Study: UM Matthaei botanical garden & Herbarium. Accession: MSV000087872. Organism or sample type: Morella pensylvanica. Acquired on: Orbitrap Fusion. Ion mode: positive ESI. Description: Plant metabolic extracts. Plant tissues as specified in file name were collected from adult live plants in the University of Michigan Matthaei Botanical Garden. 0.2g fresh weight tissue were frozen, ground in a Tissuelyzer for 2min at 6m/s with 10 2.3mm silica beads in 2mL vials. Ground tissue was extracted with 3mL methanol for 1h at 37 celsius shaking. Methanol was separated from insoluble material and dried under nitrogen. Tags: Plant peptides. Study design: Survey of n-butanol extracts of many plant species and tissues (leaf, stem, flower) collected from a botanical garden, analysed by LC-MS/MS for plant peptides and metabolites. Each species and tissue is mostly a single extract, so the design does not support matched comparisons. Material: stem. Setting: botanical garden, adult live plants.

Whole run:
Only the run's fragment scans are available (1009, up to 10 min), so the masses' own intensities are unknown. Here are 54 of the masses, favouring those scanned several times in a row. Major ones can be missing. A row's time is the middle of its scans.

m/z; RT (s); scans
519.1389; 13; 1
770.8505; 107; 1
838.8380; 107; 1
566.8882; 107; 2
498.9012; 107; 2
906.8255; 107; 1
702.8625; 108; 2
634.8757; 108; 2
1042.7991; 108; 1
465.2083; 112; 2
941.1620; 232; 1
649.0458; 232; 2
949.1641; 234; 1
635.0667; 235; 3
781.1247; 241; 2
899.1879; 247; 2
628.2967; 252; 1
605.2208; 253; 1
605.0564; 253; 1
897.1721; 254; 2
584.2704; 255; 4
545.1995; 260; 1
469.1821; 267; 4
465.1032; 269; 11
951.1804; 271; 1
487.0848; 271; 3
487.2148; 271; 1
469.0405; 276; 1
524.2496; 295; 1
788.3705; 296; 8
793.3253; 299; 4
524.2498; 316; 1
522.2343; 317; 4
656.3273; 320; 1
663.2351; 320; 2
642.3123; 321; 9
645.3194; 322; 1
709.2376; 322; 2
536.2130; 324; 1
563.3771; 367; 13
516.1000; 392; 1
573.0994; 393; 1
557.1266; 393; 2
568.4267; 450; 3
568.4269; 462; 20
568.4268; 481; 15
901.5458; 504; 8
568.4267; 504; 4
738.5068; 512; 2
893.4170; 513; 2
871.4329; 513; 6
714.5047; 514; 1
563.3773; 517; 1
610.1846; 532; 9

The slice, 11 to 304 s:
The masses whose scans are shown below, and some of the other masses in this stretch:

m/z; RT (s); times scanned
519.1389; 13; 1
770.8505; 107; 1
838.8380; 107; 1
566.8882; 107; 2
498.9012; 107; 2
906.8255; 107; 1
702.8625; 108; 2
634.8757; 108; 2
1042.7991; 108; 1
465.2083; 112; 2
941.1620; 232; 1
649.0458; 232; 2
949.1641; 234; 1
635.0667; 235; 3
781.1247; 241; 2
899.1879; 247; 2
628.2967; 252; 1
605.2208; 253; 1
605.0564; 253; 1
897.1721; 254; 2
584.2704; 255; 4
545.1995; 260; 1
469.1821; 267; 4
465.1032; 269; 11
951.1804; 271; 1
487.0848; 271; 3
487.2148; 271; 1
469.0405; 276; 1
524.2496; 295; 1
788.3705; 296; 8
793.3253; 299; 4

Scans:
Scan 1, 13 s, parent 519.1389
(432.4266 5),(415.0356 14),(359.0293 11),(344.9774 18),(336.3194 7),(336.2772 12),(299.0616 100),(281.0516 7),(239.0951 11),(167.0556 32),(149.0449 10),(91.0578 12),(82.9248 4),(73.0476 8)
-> Reads as siloxane background ion.

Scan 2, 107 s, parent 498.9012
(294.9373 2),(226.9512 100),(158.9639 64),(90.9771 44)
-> Reads as salt cluster ion.

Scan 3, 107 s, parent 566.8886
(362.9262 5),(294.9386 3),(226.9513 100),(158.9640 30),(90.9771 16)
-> Reads as salt cluster ion.

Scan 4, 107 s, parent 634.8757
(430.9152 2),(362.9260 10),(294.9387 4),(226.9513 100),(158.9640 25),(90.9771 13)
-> Reads as salt cluster ion.

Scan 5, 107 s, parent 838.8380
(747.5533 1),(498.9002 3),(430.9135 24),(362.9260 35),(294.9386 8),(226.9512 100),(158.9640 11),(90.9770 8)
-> Reads as salt cluster ion.

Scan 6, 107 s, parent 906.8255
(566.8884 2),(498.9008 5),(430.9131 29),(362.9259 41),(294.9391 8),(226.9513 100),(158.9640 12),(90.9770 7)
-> Reads as salt cluster ion.

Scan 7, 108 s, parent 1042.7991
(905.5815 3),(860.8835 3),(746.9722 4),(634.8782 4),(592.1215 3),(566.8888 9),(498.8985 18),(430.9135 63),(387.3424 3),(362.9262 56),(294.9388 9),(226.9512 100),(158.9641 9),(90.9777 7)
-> Reads as salt cluster ion.

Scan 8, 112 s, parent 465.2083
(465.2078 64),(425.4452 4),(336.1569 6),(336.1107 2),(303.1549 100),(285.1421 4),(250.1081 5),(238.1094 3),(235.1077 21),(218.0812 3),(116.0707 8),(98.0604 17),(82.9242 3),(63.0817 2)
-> Tentatively COC1=C(NC(CCC(N)=O)COC2OC(CO)C(O)C(O)C2O)CC(O)(CO)CC1=O or a related isomer (C19H32N2O11, [M+H]+).
Possible structures for C19H32N2O11 [M+H]+ (probability): 0.38 COC1=C(NC(CCC(N)=O)COC2OC(CO)C(O)C(O)C2O)CC(O)(CO)CC1=O; 0.18 COC1=C(NC(CCC(N)=O)COC2C(CO)OC(O)C(O)C2O)CC(O)(CO)CC1=O; 0.03 COC1=C(NC(CO)CCC(N)=O)CC(CO)(OC2C(CO)OC(O)C(O)C2O)CC1=O; 0.41 something else
Fragment ions: 98.0604 = C5H8NO+; 116.0707 = C5H10NO2+; 235.1077 = C12H15N2O3+; 250.1081 = C13H16NO4+; 303.1549 = C13H23N2O6+; 465.2078 = precursor

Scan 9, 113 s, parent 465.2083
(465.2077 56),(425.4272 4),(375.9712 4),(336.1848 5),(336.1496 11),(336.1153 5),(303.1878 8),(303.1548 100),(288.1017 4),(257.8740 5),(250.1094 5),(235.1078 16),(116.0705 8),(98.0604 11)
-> Tentatively COC1=C(NC(CCC(N)=O)COC2OC(CO)C(O)C(O)C2O)CC(O)(CO)CC1=O or a related isomer (C19H32N2O11, [M+H]+).
Possible structures for C19H32N2O11 [M+H]+ (probability): 0.38 COC1=C(NC(CCC(N)=O)COC2OC(CO)C(O)C(O)C2O)CC(O)(CO)CC1=O; 0.18 COC1=C(NC(CCC(N)=O)COC2C(CO)OC(O)C(O)C2O)CC(O)(CO)CC1=O; 0.03 COC1=C(NC(CO)CCC(N)=O)CC(CO)(OC2C(CO)OC(O)C(O)C2O)CC1=O; 0.41 something else
Fragment ions: 98.0604 = C5H8NO+; 116.0705 = C5H10NO2+; 235.1078 = C12H15N2O3+; 303.1548 = C13H23N2O6+; 465.2077 = precursor

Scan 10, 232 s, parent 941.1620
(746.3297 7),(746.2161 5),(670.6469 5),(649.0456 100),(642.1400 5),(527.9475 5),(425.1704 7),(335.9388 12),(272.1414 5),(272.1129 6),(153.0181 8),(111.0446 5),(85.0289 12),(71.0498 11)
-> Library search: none. No formula scored well. Low-mass fragments fit 111.0446 C6H7O2+, 85.0289 C4H5O2+, 71.0498 C4H7O+.

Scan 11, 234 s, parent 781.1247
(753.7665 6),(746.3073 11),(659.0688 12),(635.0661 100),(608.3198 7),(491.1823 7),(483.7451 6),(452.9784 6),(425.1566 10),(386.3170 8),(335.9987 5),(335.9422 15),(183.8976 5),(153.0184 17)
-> Best ion formula, uncertain: C36H29O20+.
Fragment ions: 153.0184 = C7H5O4+; 452.9784 = C13H9O18+; 635.0661 = C30H19O16+; 659.0688 = C32H19O16+

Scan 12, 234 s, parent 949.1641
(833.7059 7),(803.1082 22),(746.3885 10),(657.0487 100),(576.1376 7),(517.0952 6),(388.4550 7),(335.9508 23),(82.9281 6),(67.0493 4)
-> C42H38NaO24+; most likely C42H38O24 as [M+Na]+. No structure assigned. This ion alone may not settle the call.
Fragment ions: 517.0952 = C22H22NaO13+; 803.1082 = C36H28NaO20+

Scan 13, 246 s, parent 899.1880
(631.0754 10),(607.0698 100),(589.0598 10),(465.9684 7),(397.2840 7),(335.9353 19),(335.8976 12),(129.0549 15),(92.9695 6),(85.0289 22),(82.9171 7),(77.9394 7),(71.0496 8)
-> C41H39O23+; most likely C41H38O23 as [M+H]+. No structure assigned. Class: Flavonoids. A better scan would help confirm this.
Fragment ions: 71.0496 = C4H7O+; 85.0289 = C4H5O2+; 129.0549 = C6H9O3+; 589.0598 = C29H17O14+; 607.0698 = C29H19O15+

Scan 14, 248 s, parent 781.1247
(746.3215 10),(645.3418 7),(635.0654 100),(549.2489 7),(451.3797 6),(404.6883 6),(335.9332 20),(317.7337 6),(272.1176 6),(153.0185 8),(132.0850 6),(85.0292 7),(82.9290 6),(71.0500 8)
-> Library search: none. No formula scored well. Mass differences fit C6H10O4 to 635.0654. Low-mass fragments fit 85.0292 C4H5O2+, 71.0500 C4H7O+.

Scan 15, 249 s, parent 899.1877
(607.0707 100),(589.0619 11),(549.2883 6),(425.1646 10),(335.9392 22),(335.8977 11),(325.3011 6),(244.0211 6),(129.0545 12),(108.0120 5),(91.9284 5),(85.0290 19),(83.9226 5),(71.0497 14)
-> C41H39O23+; most likely C41H38O23 as [M+H]+. No structure assigned. A better scan would help confirm this.
Fragment ions: 71.0497 = C4H7O+; 85.0290 = C4H5O2+; 129.0545 = C6H9O3+; 589.0619 = C29H17O14+; 607.0707 = C29H19O15+

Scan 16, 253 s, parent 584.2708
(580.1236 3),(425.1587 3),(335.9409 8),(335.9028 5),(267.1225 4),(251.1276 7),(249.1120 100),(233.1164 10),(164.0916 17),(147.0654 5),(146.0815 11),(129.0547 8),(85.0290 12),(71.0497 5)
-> Tentatively COc1cc(C2c3c(cc(OC)c(O)c3OC)CC(CO)C2COC2OC(C)C(O)C(O)C2O)cc(OC)c1O or a related isomer (C28H38O12, [M+NH4]+). Class: Lignan glycosides.
Fragment ions: 71.0497 = C4H7O+; 85.0290 = C4H5O2+; 129.0547 = C6H9O3+; 147.0654 = C6H11O4+; 164.0916 = C6H14NO4+; 233.1164 = C14H17O3+; 249.1120 = C14H17O4+; 251.1276 = C14H19O4+

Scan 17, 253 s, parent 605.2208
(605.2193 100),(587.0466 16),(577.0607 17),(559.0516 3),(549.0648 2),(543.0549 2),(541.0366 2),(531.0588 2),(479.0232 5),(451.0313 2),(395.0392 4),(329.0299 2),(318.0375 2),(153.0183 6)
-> The ion is C28H38NaO13+. A better scan would help confirm this.

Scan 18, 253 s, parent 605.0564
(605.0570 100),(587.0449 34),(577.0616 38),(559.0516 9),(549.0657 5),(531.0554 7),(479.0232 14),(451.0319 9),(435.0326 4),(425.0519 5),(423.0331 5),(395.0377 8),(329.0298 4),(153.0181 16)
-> Best ion formula, uncertain: C29H17O15+.
Fragment ions: 153.0181 = C7H5O4+; 329.0298 = C16H9O8+; 423.0331 = C21H11O10+; 425.0519 = C21H13O10+; 531.0554 = C27H15O12+; 549.0657 = C27H17O13+; 559.0516 = C28H15O13+; 577.0616 = C28H17O14+; 587.0449 = C29H15O14+; 605.0570 = precursor

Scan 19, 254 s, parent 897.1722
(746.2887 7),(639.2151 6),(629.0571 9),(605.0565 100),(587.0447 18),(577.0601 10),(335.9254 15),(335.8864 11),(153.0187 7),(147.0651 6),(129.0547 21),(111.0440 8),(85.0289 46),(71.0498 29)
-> C41H37O23+; most likely C41H36O23 as [M+H]+. No structure assigned.
Fragment ions: 71.0498 = C4H7O+; 85.0289 = C4H5O2+; 111.0440 = C6H7O2+; 129.0547 = C6H9O3+; 147.0651 = C6H11O4+; 153.0187 = C7H5O4+; 577.0601 = C28H17O14+; 587.0447 = C29H15O14+; 605.0565 = C29H17O15+; 629.0571 = C31H17O15+

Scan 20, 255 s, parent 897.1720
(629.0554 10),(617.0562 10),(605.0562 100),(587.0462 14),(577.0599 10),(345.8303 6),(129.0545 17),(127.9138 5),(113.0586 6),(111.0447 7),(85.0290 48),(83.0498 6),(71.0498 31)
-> C41H37O23+; most likely C41H36O23 as [M+H]+. No structure assigned.
Fragment ions: 71.0498 = C4H7O+; 83.0498 = C5H7O+; 85.0290 = C4H5O2+; 111.0447 = C6H7O2+; 129.0545 = C6H9O3+; 577.0599 = C28H17O14+; 587.0462 = C29H15O14+; 605.0562 = C29H17O15+; 617.0562 = C30H17O15+; 629.0554 = C31H17O15+

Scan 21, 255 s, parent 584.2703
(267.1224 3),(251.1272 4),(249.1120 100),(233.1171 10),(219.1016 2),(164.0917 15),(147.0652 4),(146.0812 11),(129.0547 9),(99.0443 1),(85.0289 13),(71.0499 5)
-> Tentatively COc1cc(C2c3c(cc(OC)c(O)c3OC)CC(CO)C2COC2OC(C)C(O)C(O)C2O)cc(OC)c1O or a related isomer (C28H38O12, [M+NH4]+). Class: Lignan glycosides.
Fragment ions: 71.0499 = C4H7O+; 85.0289 = C4H5O2+; 129.0547 = C6H9O3+; 147.0652 = C6H11O4+; 164.0917 = C6H14NO4+; 233.1171 = C14H17O3+; 249.1120 = C14H17O4+; 251.1272 = C14H19O4+

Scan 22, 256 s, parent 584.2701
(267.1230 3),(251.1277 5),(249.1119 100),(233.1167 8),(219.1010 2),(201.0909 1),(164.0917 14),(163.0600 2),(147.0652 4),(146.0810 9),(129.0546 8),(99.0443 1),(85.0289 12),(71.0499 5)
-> Tentatively COc1cc(C2c3c(cc(OC)c(O)c3OC)CC(CO)C2COC2OC(C)C(O)C(O)C2O)cc(OC)c1O or a related isomer (C28H38O12, [M+NH4]+). Class: Lignan glycosides.
Fragment ions: 71.0499 = C4H7O+; 85.0289 = C4H5O2+; 129.0546 = C6H9O3+; 164.0917 = C6H14NO4+; 233.1167 = C14H17O3+; 249.1119 = C14H17O4+; 251.1277 = C14H19O4+

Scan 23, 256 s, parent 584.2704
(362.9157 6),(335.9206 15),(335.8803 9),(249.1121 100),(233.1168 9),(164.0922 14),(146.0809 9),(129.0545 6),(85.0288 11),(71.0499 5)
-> Tentatively COc1cc(C2c3c(cc(OC)c(O)c3OC)CC(CO)C2COC2OC(C)C(O)C(O)C2O)cc(OC)c1O or a related isomer (C28H38O12, [M+NH4]+). Class: Lignan glycosides.
Fragment ions: 71.0499 = C4H7O+; 85.0288 = C4H5O2+; 129.0545 = C6H9O3+; 164.0922 = C6H14NO4+; 233.1168 = C14H17O3+; 249.1121 = C14H17O4+

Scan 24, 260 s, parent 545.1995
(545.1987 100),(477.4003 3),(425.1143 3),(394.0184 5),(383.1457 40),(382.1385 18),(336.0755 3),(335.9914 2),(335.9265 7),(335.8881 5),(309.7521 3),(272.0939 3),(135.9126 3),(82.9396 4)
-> Best ion formula, uncertain: C26H34NaO11+.
Fragment ions: 382.1385 = C20H23NaO6+•; 383.1457 = C20H24NaO6+; 545.1987 = precursor

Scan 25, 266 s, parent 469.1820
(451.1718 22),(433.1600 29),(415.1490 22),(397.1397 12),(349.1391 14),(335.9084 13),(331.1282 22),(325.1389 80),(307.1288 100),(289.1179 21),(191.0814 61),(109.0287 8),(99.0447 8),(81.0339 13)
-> Best ion formula, uncertain: C21H29N2O10+.
Fragment ions: 81.0339 = C5H5O+; 99.0447 = C5H7O2+; 109.0287 = C6H5O2+; 191.0814 = C10H11N2O2+; 289.1179 = C15H17N2O4+; 307.1288 = C15H19N2O5+; 325.1389 = C15H21N2O6+; 331.1282 = C17H19N2O5+; 349.1391 = C17H21N2O6+; 397.1397 = C21H21N2O6+; 415.1490 = C21H23N2O7+; 433.1600 = C21H25N2O8+; 451.1718 = C21H27N2O9+

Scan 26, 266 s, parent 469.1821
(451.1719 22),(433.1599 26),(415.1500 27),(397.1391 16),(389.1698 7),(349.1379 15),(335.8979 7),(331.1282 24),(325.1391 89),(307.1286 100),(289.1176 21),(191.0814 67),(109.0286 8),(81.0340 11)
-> Best ion formula, uncertain: C21H29N2O10+.
Fragment ions: 81.0340 = C5H5O+; 109.0286 = C6H5O2+; 191.0814 = C10H11N2O2+; 289.1176 = C15H17N2O4+; 307.1286 = C15H19N2O5+; 325.1391 = C15H21N2O6+; 331.1282 = C17H19N2O5+; 389.1698 = C20H25N2O6+; 397.1391 = C21H21N2O6+; 415.1500 = C21H23N2O7+; 433.1599 = C21H25N2O8+; 451.1719 = C21H27N2O9+

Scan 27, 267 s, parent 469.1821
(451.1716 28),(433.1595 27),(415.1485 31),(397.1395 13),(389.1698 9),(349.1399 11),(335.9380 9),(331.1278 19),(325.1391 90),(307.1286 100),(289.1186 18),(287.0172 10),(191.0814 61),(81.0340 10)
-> Best ion formula, uncertain: C21H29N2O10+.
Fragment ions: 81.0340 = C5H5O+; 191.0814 = C10H11N2O2+; 289.1186 = C15H17N2O4+; 307.1286 = C15H19N2O5+; 325.1391 = C15H21N2O6+; 331.1278 = C17H19N2O5+; 349.1399 = C17H21N2O6+; 389.1698 = C20H25N2O6+; 397.1395 = C21H21N2O6+; 433.1595 = C21H25N2O8+; 451.1716 = C21H27N2O9+

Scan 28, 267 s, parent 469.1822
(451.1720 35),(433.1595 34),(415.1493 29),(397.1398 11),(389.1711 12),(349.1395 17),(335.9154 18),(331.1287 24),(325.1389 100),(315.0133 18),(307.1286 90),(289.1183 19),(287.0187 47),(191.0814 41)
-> Best ion formula, uncertain: C21H29N2O10+.
Fragment ions: 191.0814 = C10H11N2O2+; 289.1183 = C15H17N2O4+; 307.1286 = C15H19N2O5+; 325.1389 = C15H21N2O6+; 331.1287 = C17H19N2O5+; 349.1395 = C17H21N2O6+; 389.1711 = C20H25N2O6+; 397.1398 = C21H21N2O6+; 415.1493 = C21H23N2O7+; 433.1595 = C21H25N2O8+; 451.1720 = C21H27N2O9+

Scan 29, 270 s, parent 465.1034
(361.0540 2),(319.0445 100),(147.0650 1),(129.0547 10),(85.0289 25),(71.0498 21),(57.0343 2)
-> Putatively Myricitrin (C21H20O12, [M+H]+): CC1OC(Oc2c(-c3cc(O)c(O)c(O)c3)oc3cc(O)cc(O)c3c2=O)C(O)C(O)C1O Isomers are not excluded. (Phenylpropanoids and polyketides / Flavonoids).
Fragment ions: 57.0343 = C3H5O+; 71.0498 = C4H7O+; 85.0289 = C4H5O2+; 129.0547 = C6H9O3+; 147.0650 = C6H11O4+; 319.0445 = C15H11O8+; 361.0540 = C17H13O9+

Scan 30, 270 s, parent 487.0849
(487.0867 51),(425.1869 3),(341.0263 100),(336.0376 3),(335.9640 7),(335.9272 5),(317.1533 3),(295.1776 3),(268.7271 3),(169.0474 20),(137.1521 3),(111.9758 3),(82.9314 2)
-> Comes out with scan 29, and together they fit one molecule, C21H20O12, as [M+H]+ there and [M+Na]+ here. Likely Myricitrin, CC1OC(Oc2c(-c3cc(O)c(O)c(O)c3)oc3cc(O)cc(O)c3c2=O)C(O)C(O)C1O or a close isomer (C21H20O12, [M+Na]+). Class: Flavonoids. A better scan would help confirm this.
Fragment ions: 169.0474 = C6H10NaO4+; 341.0263 = C15H10NaO8+; 487.0867 = precursor

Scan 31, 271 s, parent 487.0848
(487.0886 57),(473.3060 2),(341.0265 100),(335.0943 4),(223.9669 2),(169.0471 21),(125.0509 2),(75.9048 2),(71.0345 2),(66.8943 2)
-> Elutes with scan 29, and together they fit one molecule, C21H20O12, as [M+H]+ there and [M+Na]+ here. Likely Myricitrin, CC1OC(Oc2c(-c3cc(O)c(O)c(O)c3)oc3cc(O)cc(O)c3c2=O)C(O)C(O)C1O or a close isomer (C21H20O12, [M+Na]+). Class: Flavonoids.
Fragment ions: 169.0471 = C6H10NaO4+; 341.0265 = C15H10NaO8+; 487.0886 = precursor

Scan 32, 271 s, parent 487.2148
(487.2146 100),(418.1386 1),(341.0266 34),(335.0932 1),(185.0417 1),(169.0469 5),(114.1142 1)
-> The ion is C21H36NaO11+. A better scan would help confirm this.

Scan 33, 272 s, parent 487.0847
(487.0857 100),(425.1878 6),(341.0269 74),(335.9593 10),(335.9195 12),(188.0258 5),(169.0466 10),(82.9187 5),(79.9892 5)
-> Elutes with scan 29, and together they fit one molecule, C21H20O12, as [M+H]+ there and [M+Na]+ here. Likely Myricitrin, CC1OC(Oc2c(-c3cc(O)c(O)c(O)c3)oc3cc(O)cc(O)c3c2=O)C(O)C(O)C1O or a close isomer (C21H20O12, [M+Na]+). Class: Flavonoids.
Possible structures for C21H20O12 [M+Na]+ (probability): 0.40 Myricitrin, CC1OC(Oc2c(-c3cc(O)c(O)c(O)c3)oc3cc(O)cc(O)c3c2=O)C(O)C(O)C1O; 0.60 something else
Fragment ions: 169.0466 = C6H10NaO4+; 341.0269 = C15H10NaO8+; 487.0857 = precursor

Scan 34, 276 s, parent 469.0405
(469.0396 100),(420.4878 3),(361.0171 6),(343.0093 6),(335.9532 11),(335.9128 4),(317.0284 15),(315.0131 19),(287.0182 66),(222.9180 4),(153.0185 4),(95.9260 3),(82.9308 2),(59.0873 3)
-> C22H13O12+; most likely C22H12O12 as [M+H]+. No structure assigned.
Fragment ions: 153.0185 = C7H5O4+; 317.0284 = C15H9O8+; 469.0396 = precursor

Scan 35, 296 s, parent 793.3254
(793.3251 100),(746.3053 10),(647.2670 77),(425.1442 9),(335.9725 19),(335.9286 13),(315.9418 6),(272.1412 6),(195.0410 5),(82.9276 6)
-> Best ion formula, uncertain: C37H54NaO17+.
Fragment ions: 195.0410 = C11H8NaO2+; 647.2670 = C31H44NaO13+; 793.3251 = precursor

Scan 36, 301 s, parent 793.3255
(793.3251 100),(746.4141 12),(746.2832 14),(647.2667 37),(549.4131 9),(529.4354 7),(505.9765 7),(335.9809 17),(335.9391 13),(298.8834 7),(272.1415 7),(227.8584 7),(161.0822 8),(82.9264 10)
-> The ion is C37H54NaO17+. This ion alone may not settle the call.

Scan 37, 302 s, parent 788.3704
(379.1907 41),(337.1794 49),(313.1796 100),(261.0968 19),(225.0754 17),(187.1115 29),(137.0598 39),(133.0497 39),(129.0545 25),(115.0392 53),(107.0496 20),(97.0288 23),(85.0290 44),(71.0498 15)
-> C37H58NO17+; most likely C37H54O17 as [M+NH4]+. No structure assigned.
Fragment ions: 71.0498 = C4H7O+; 85.0290 = C4H5O2+; 97.0288 = C5H5O2+; 107.0496 = C7H7O+; 115.0392 = C5H7O3+; 129.0545 = C6H9O3+; 133.0497 = C5H9O4+; 137.0598 = C8H9O2+; 187.1115 = C13H15O+; 225.0754 = C11H13O5+; 261.0968 = C11H17O7+; 313.1796 = C20H25O3+; 337.1794 = C22H25O3+; 379.1907 = C24H27O4+

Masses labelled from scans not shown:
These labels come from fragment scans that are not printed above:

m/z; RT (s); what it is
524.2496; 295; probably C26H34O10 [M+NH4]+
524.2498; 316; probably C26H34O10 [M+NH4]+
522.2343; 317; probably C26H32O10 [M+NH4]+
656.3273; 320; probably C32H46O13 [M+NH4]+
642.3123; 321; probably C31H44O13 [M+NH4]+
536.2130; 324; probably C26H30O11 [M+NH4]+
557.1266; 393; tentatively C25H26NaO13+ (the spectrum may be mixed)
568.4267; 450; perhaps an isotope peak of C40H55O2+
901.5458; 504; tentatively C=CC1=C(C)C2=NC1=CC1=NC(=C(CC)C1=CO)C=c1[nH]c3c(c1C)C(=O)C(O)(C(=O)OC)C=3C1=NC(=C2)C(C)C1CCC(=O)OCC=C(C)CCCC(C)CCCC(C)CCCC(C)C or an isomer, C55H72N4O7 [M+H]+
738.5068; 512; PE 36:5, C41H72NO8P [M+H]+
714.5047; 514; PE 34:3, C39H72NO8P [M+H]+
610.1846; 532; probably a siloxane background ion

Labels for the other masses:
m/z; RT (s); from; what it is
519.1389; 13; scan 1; probably a siloxane background ion
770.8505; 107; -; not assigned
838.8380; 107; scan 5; probably a salt cluster ion
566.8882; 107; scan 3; probably a salt cluster ion
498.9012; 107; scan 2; probably a salt cluster ion
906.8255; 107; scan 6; probably a salt cluster ion
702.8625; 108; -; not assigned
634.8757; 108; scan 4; probably a salt cluster ion
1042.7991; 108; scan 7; probably a salt cluster ion
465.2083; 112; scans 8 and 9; tentatively COC1=C(NC(CCC(N)=O)COC2OC(CO)C(O)C(O)C2O)CC(O)(CO)CC1=O or an isomer, C19H32N2O11 [M+H]+
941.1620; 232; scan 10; not assigned
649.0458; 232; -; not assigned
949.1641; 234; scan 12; probably C42H38O24 [M+Na]+
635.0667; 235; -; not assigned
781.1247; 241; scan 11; tentatively C36H29O20+
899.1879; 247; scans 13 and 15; probably C41H38O23 [M+H]+
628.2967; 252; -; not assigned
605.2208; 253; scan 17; probably C28H38NaO13+
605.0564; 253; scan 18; tentatively C29H17O15+
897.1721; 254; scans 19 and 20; probably C41H36O23 [M+H]+
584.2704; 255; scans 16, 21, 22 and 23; tentatively COc1cc(C2c3c(cc(OC)c(O)c3OC)CC(CO)C2COC2OC(C)C(O)C(O)C2O)cc(OC)c1O or an isomer, C28H38O12 [M+NH4]+
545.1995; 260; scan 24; tentatively C26H34NaO11+
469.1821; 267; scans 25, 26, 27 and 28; tentatively C21H29N2O10+
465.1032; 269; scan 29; putatively Myricitrin or an isomer, C21H20O12 [M+H]+
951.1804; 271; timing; probably [2M+Na]+ of the molecule that gives 465.1032 (putatively Myricitrin or an isomer)
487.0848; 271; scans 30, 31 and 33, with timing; probably [M+Na]+ of the molecule that gives 465.1032 (putatively Myricitrin or an isomer)
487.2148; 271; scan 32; probably C21H36NaO11+
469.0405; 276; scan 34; probably C22H12O12 [M+H]+
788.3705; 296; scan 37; probably C37H54O17 [M+NH4]+
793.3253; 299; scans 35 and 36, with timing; probably [M+Na]+ of the molecule that gives 788.3705 (C37H54O17)
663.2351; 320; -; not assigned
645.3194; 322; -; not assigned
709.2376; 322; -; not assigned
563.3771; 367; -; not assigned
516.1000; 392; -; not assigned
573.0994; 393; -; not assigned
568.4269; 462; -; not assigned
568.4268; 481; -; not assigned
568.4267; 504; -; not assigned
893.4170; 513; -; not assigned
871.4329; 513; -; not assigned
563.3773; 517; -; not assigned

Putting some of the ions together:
- At 269 s, 3 masses probably come from one molecule, putatively Myricitrin or an isomer (C21H20O12): 465.1032 [M+H]+, 487.0848 [M+Na]+ and 951.1804 [2M+Na]+.
- At 296 s, 2 masses probably come from one molecule, C37H54O17: 788.3705 [M+NH4]+ and 793.3253 [M+Na]+.